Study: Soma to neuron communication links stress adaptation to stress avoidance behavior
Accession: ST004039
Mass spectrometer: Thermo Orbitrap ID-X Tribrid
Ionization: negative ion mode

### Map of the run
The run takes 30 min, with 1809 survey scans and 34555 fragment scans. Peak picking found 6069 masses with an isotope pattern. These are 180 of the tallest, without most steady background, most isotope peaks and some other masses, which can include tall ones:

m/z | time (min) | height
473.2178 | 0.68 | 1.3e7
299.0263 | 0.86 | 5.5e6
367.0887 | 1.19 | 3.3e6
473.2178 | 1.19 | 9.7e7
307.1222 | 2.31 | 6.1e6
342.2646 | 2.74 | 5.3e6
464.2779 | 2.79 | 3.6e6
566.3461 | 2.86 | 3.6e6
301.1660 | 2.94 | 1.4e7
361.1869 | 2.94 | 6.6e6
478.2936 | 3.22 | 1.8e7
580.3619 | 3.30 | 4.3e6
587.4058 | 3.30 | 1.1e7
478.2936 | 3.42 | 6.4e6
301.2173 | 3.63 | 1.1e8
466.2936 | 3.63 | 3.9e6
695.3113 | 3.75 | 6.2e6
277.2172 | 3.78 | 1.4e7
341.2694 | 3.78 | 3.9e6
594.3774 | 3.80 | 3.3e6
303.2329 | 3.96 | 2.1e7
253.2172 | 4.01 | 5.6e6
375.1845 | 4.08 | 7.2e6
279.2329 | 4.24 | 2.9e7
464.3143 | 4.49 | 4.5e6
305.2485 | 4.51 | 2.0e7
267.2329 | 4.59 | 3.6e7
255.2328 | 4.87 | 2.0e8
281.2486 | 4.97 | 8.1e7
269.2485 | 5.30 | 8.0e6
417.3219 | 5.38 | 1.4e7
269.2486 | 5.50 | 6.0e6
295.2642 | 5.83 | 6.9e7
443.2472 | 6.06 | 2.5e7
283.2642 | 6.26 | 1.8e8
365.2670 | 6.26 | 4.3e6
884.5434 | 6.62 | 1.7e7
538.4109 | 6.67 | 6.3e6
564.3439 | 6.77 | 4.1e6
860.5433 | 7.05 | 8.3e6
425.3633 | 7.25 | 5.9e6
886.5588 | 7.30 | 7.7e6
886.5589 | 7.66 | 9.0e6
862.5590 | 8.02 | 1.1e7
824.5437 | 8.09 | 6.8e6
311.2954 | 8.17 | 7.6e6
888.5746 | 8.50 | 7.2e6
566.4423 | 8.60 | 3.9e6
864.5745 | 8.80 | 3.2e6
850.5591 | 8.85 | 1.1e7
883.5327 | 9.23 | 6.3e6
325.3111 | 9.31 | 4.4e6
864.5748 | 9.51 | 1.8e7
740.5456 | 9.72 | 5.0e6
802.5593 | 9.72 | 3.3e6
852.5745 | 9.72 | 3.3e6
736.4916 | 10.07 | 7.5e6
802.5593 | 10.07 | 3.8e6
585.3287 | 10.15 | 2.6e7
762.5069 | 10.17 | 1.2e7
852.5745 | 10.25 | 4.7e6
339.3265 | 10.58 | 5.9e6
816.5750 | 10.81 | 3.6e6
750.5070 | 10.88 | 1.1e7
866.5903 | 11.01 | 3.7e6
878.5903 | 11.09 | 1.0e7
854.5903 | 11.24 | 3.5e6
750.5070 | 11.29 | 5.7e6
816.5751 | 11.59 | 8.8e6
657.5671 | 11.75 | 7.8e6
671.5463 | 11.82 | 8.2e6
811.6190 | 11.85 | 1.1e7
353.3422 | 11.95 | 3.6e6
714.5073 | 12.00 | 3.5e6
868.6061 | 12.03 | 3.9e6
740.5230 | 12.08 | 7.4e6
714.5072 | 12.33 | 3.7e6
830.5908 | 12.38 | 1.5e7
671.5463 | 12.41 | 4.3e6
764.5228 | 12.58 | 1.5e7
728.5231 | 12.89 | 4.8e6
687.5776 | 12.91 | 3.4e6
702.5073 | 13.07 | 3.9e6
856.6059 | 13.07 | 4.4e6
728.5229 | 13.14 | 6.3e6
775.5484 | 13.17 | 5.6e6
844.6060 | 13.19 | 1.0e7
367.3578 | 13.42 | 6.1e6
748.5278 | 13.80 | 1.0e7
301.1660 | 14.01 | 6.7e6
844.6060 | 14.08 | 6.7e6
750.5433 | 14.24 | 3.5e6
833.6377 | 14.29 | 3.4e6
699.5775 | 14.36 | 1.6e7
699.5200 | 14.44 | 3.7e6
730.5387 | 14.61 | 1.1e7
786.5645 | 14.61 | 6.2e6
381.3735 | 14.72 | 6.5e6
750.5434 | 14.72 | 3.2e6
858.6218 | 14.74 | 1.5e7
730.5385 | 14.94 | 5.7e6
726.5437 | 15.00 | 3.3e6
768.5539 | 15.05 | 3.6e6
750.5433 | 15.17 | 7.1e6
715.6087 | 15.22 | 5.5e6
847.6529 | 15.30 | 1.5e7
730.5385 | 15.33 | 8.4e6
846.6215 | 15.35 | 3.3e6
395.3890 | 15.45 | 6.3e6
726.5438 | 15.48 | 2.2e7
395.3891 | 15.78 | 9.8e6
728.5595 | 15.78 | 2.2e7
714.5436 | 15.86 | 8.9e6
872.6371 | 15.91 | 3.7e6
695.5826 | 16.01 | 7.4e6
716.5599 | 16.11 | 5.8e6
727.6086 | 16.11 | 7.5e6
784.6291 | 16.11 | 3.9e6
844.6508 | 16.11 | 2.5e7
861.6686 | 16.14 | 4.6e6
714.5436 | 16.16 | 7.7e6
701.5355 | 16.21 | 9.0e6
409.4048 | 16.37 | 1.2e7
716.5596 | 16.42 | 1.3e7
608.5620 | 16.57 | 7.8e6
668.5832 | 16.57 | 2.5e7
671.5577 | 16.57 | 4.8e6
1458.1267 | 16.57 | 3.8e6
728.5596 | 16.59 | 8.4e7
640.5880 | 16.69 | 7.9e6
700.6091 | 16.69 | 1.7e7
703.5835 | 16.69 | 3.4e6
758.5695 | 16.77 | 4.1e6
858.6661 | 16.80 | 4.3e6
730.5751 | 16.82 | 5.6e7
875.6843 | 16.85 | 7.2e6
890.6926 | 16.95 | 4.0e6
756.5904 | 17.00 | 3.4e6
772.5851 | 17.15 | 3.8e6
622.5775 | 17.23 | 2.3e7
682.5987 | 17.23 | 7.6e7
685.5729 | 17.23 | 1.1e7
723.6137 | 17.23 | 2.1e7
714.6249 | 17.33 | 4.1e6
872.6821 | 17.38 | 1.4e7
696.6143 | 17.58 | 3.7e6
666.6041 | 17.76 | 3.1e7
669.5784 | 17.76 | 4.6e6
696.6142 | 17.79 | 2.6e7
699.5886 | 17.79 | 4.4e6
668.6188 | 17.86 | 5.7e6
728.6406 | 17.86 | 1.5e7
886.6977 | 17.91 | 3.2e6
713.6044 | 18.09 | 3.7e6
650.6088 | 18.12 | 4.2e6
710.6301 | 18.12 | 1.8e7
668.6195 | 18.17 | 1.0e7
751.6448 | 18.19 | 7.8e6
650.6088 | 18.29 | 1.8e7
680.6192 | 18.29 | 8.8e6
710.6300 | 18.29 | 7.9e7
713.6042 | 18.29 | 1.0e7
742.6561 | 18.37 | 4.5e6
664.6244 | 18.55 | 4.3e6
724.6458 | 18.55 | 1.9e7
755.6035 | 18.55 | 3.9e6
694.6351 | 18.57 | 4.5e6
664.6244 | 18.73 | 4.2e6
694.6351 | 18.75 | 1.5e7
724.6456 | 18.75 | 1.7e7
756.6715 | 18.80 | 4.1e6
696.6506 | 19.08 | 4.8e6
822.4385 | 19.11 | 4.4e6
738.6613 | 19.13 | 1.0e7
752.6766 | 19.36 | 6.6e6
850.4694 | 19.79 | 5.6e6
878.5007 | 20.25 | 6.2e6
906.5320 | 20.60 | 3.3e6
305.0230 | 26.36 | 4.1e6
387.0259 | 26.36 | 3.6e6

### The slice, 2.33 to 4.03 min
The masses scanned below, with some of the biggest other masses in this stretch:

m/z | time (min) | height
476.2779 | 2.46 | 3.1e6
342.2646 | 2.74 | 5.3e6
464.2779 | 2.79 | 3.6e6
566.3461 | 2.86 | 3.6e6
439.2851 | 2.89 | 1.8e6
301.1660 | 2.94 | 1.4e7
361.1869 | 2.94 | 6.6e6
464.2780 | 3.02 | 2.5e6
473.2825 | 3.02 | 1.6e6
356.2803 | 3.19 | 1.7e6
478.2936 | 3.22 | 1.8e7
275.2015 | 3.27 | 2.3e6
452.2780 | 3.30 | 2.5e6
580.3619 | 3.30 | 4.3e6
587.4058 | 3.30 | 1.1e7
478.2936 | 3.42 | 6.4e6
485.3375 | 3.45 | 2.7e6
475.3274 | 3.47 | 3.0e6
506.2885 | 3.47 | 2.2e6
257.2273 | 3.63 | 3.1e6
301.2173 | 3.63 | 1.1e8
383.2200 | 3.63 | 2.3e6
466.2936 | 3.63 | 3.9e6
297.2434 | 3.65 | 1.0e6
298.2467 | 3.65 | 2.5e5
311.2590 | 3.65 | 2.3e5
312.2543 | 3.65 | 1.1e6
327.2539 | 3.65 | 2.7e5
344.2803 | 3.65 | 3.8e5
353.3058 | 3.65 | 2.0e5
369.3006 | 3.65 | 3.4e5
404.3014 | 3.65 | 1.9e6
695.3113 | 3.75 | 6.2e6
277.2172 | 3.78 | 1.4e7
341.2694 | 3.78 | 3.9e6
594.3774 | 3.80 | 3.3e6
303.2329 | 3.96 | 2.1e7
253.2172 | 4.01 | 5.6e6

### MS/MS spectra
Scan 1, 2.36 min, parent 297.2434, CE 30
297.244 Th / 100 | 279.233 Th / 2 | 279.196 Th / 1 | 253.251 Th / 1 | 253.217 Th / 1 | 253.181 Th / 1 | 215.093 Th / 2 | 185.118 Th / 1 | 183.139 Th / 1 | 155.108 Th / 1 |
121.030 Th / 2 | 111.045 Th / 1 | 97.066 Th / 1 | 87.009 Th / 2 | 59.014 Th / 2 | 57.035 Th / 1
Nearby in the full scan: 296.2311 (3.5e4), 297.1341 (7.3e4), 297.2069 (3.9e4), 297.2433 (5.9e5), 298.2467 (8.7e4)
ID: Ion C18H33O3-, likely [M-H]- of C18H34O3; structure open.
Peak formulas, by exact mass:
m/z 57.035 C3H5O-
m/z 59.014 C2H3O2-
m/z 87.009 C3H3O3-
m/z 97.066 C6H9O-
m/z 111.045 C6H7O2-
m/z 155.108 C9H15O2-
m/z 183.139 C11H19O2-
m/z 185.118 C10H17O3-
m/z 253.181 C15H25O3- (loss of C3H8)
m/z 253.217 C16H29O2- (loss of C2H4O)
m/z 279.233 C18H31O2- (loss of H2O)
m/z 297.244 C18H33O3- precursor

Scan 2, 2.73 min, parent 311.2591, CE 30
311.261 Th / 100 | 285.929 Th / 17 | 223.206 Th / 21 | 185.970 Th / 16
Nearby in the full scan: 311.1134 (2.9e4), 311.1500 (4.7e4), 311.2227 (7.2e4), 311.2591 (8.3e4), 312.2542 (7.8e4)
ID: The ion is C19H35O3-. This scan alone may not settle the call. The spectrum may be mixed.

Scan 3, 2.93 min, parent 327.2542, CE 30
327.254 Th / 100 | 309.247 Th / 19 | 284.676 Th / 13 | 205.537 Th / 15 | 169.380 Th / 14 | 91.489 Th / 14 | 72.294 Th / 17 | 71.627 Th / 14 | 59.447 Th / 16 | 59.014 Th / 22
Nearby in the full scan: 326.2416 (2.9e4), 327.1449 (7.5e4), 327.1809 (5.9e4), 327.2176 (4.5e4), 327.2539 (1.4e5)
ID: The ion is C19H35O4-. The spectrum may be mixed.

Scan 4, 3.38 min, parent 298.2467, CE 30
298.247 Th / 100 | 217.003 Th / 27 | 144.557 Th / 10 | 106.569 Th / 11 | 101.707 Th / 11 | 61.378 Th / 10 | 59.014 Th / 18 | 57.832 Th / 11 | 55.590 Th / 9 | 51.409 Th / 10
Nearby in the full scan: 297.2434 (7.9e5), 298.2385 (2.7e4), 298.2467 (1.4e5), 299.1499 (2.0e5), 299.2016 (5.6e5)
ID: The ion is C18H33O3-. What was isolated is the M+1 isotope of that ion.

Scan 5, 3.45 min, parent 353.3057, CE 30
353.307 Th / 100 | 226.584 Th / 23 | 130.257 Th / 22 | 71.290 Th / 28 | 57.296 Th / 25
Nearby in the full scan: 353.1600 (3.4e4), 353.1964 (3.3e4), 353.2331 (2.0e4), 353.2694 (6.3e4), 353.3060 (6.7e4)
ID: Ion formula probably C22H41O3-. This scan alone may not settle the call. The spectrum may be mixed.

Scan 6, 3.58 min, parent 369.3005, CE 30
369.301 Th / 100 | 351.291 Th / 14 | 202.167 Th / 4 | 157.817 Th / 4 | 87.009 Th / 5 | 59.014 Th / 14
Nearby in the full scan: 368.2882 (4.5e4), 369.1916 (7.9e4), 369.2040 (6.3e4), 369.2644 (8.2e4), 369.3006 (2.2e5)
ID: The ion is C22H41O4-.
Peak formulas, by exact mass:
m/z 59.014 C2H3O2-
m/z 87.009 C3H3O3-
m/z 351.291 C22H39O3- (loss of H2O)
m/z 369.301 C22H41O4- precursor

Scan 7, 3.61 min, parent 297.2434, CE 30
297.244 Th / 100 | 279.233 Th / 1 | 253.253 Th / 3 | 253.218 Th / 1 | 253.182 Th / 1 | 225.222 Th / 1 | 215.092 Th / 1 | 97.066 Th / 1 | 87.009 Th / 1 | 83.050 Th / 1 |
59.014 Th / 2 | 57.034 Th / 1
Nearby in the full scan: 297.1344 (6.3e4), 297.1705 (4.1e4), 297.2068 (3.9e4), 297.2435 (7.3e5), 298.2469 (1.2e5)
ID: The ion is C18H33O3-.
Peak formulas, by exact mass:
m/z 57.034 C3H5O-
m/z 59.014 C2H3O2-
m/z 83.050 C5H7O-
m/z 87.009 C3H3O3-
m/z 97.066 C6H9O-
m/z 225.222 C15H29O- (loss of C3H4O2)
m/z 253.182 C15H25O3- (loss of C3H8)
m/z 253.218 C16H29O2- (loss of C2H4O)
m/z 253.253 C17H33O- (loss of CO2)
m/z 279.233 C18H31O2- (loss of H2O)
m/z 297.244 C18H33O3- precursor

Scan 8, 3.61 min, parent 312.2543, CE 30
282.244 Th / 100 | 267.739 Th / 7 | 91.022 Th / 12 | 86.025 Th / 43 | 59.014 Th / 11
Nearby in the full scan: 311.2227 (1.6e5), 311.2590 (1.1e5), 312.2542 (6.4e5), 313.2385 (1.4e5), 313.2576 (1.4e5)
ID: The ion is C18H34NO3-.
Peak formulas, by exact mass:
m/z 59.014 C2H3O2-
m/z 86.025 C3H4NO2-
m/z 282.244 C17H32NO2- (loss of CH2O)

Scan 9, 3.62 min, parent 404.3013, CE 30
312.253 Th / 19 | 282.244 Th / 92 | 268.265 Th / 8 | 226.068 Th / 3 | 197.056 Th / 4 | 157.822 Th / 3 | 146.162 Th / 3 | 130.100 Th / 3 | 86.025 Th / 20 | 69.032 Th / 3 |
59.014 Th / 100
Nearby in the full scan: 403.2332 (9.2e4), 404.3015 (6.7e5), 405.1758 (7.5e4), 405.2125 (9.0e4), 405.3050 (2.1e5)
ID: The ion is C21H42NO6-. This ion alone may not settle the call.
Peak formulas, by exact mass:
m/z 59.014 C2H3O2-
m/z 86.025 C3H4NO2-
m/z 268.265 C17H34NO-
m/z 282.244 C17H32NO2-

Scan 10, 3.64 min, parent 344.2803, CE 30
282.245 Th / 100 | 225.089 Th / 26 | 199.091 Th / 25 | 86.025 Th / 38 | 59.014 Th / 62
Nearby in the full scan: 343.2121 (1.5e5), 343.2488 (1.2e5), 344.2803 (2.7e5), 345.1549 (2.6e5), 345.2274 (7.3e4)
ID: The ion is C19H38NO4-.
Peak formulas, by exact mass:
m/z 59.014 C2H3O2-
m/z 86.025 C3H4NO2-
m/z 282.245 C17H32NO2- (loss of C2H6O2)

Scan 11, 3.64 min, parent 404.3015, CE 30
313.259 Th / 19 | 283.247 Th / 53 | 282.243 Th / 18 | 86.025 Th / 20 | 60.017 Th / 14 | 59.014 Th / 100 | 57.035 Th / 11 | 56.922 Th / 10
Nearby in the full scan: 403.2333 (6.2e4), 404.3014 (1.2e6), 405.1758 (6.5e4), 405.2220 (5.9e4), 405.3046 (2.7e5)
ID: The ion is C21H42NO6-. This ion alone may not settle the call.
Peak formulas, by exact mass:
m/z 57.035 C3H5O-
m/z 59.014 C2H3O2-
m/z 86.025 C3H4NO2-
m/z 282.243 C17H32NO2-

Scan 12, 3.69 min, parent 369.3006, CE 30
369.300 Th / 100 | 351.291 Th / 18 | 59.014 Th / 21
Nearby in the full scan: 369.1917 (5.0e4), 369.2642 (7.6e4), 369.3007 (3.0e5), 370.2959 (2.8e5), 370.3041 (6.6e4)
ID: The ion is C22H41O4-.
Ranked candidates for C22H42O4 [M-H]-:
Docosanedioate, O=C(O)CCCCCCCCCCCCCCCCCCCCC(=O)O, p=0.18
other, p=0.82
Peak formulas, by exact mass:
m/z 59.014 C2H3O2-
m/z 351.291 C22H39O3- (loss of H2O)
m/z 369.300 C22H41O4- precursor

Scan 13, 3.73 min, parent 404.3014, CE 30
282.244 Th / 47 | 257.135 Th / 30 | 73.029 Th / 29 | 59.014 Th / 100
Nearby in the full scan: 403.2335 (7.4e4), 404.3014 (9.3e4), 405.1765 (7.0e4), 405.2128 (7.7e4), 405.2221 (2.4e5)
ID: The ion is C21H42NO6-.
Peak formulas, by exact mass:
m/z 59.014 C2H3O2-
m/z 73.029 C3H5O2-
m/z 282.244 C17H32NO2-

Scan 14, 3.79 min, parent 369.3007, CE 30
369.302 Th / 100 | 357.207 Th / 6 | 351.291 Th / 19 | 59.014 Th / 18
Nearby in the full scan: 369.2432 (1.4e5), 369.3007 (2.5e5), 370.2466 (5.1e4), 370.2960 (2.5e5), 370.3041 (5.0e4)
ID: The ion is C22H41O4-.
Peak formulas, by exact mass:
m/z 59.014 C2H3O2-
m/z 351.291 C22H39O3- (loss of H2O)
m/z 369.302 C22H41O4- precursor

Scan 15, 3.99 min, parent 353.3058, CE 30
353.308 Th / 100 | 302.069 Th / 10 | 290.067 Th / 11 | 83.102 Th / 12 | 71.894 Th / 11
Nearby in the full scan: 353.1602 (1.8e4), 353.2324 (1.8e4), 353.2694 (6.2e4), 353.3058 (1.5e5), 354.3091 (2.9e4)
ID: Ion formula probably C22H41O3-. This scan alone may not settle the call.

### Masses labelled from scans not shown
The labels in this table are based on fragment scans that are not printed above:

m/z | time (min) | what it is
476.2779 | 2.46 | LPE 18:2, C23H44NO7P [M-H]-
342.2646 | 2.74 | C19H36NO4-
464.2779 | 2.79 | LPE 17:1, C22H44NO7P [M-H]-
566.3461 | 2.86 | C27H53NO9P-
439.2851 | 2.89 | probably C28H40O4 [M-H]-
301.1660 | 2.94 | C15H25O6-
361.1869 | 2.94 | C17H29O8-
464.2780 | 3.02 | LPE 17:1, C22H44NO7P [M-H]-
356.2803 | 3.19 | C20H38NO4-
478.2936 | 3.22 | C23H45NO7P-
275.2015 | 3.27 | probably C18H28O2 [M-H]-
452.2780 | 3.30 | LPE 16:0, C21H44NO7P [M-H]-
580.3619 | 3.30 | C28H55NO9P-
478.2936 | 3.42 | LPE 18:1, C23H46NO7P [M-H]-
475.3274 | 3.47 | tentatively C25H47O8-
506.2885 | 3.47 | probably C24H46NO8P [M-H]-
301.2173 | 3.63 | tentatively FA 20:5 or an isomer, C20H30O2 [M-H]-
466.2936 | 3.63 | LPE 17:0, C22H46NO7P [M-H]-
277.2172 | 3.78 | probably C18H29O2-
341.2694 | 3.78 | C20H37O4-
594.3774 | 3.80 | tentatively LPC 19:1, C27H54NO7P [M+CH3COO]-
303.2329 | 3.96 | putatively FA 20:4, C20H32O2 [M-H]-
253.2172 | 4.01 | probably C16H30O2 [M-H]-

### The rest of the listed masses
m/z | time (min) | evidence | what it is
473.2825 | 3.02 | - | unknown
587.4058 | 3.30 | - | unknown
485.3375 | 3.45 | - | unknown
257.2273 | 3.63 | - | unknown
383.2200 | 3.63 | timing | probably [M-H+CH3COONa]- of the molecule that gives 301.2173 (tentatively FA 20:5 or an isomer)
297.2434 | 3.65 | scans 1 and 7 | probably C18H34O3 [M-H]-
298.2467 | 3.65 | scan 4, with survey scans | probably an isotope peak of 297.2434
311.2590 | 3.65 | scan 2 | probably C19H35O3- (the spectrum may be mixed)
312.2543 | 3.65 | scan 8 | C18H34NO3-
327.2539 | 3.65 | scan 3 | probably C19H35O4- (the spectrum may be mixed)
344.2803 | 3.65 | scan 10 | C19H38NO4-
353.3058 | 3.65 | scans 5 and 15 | tentatively C22H41O3- (the spectrum may be mixed)
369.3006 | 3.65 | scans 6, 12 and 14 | C22H41O4-
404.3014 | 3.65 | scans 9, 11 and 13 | probably C21H42NO6-
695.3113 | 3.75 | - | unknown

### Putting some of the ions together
- At 3.63 min, 2 masses probably come from one molecule, tentatively FA 20:5 or an isomer (C20H30O2): 301.2173 [M-H]- and 383.2200 [M-H+CH3COONa]-.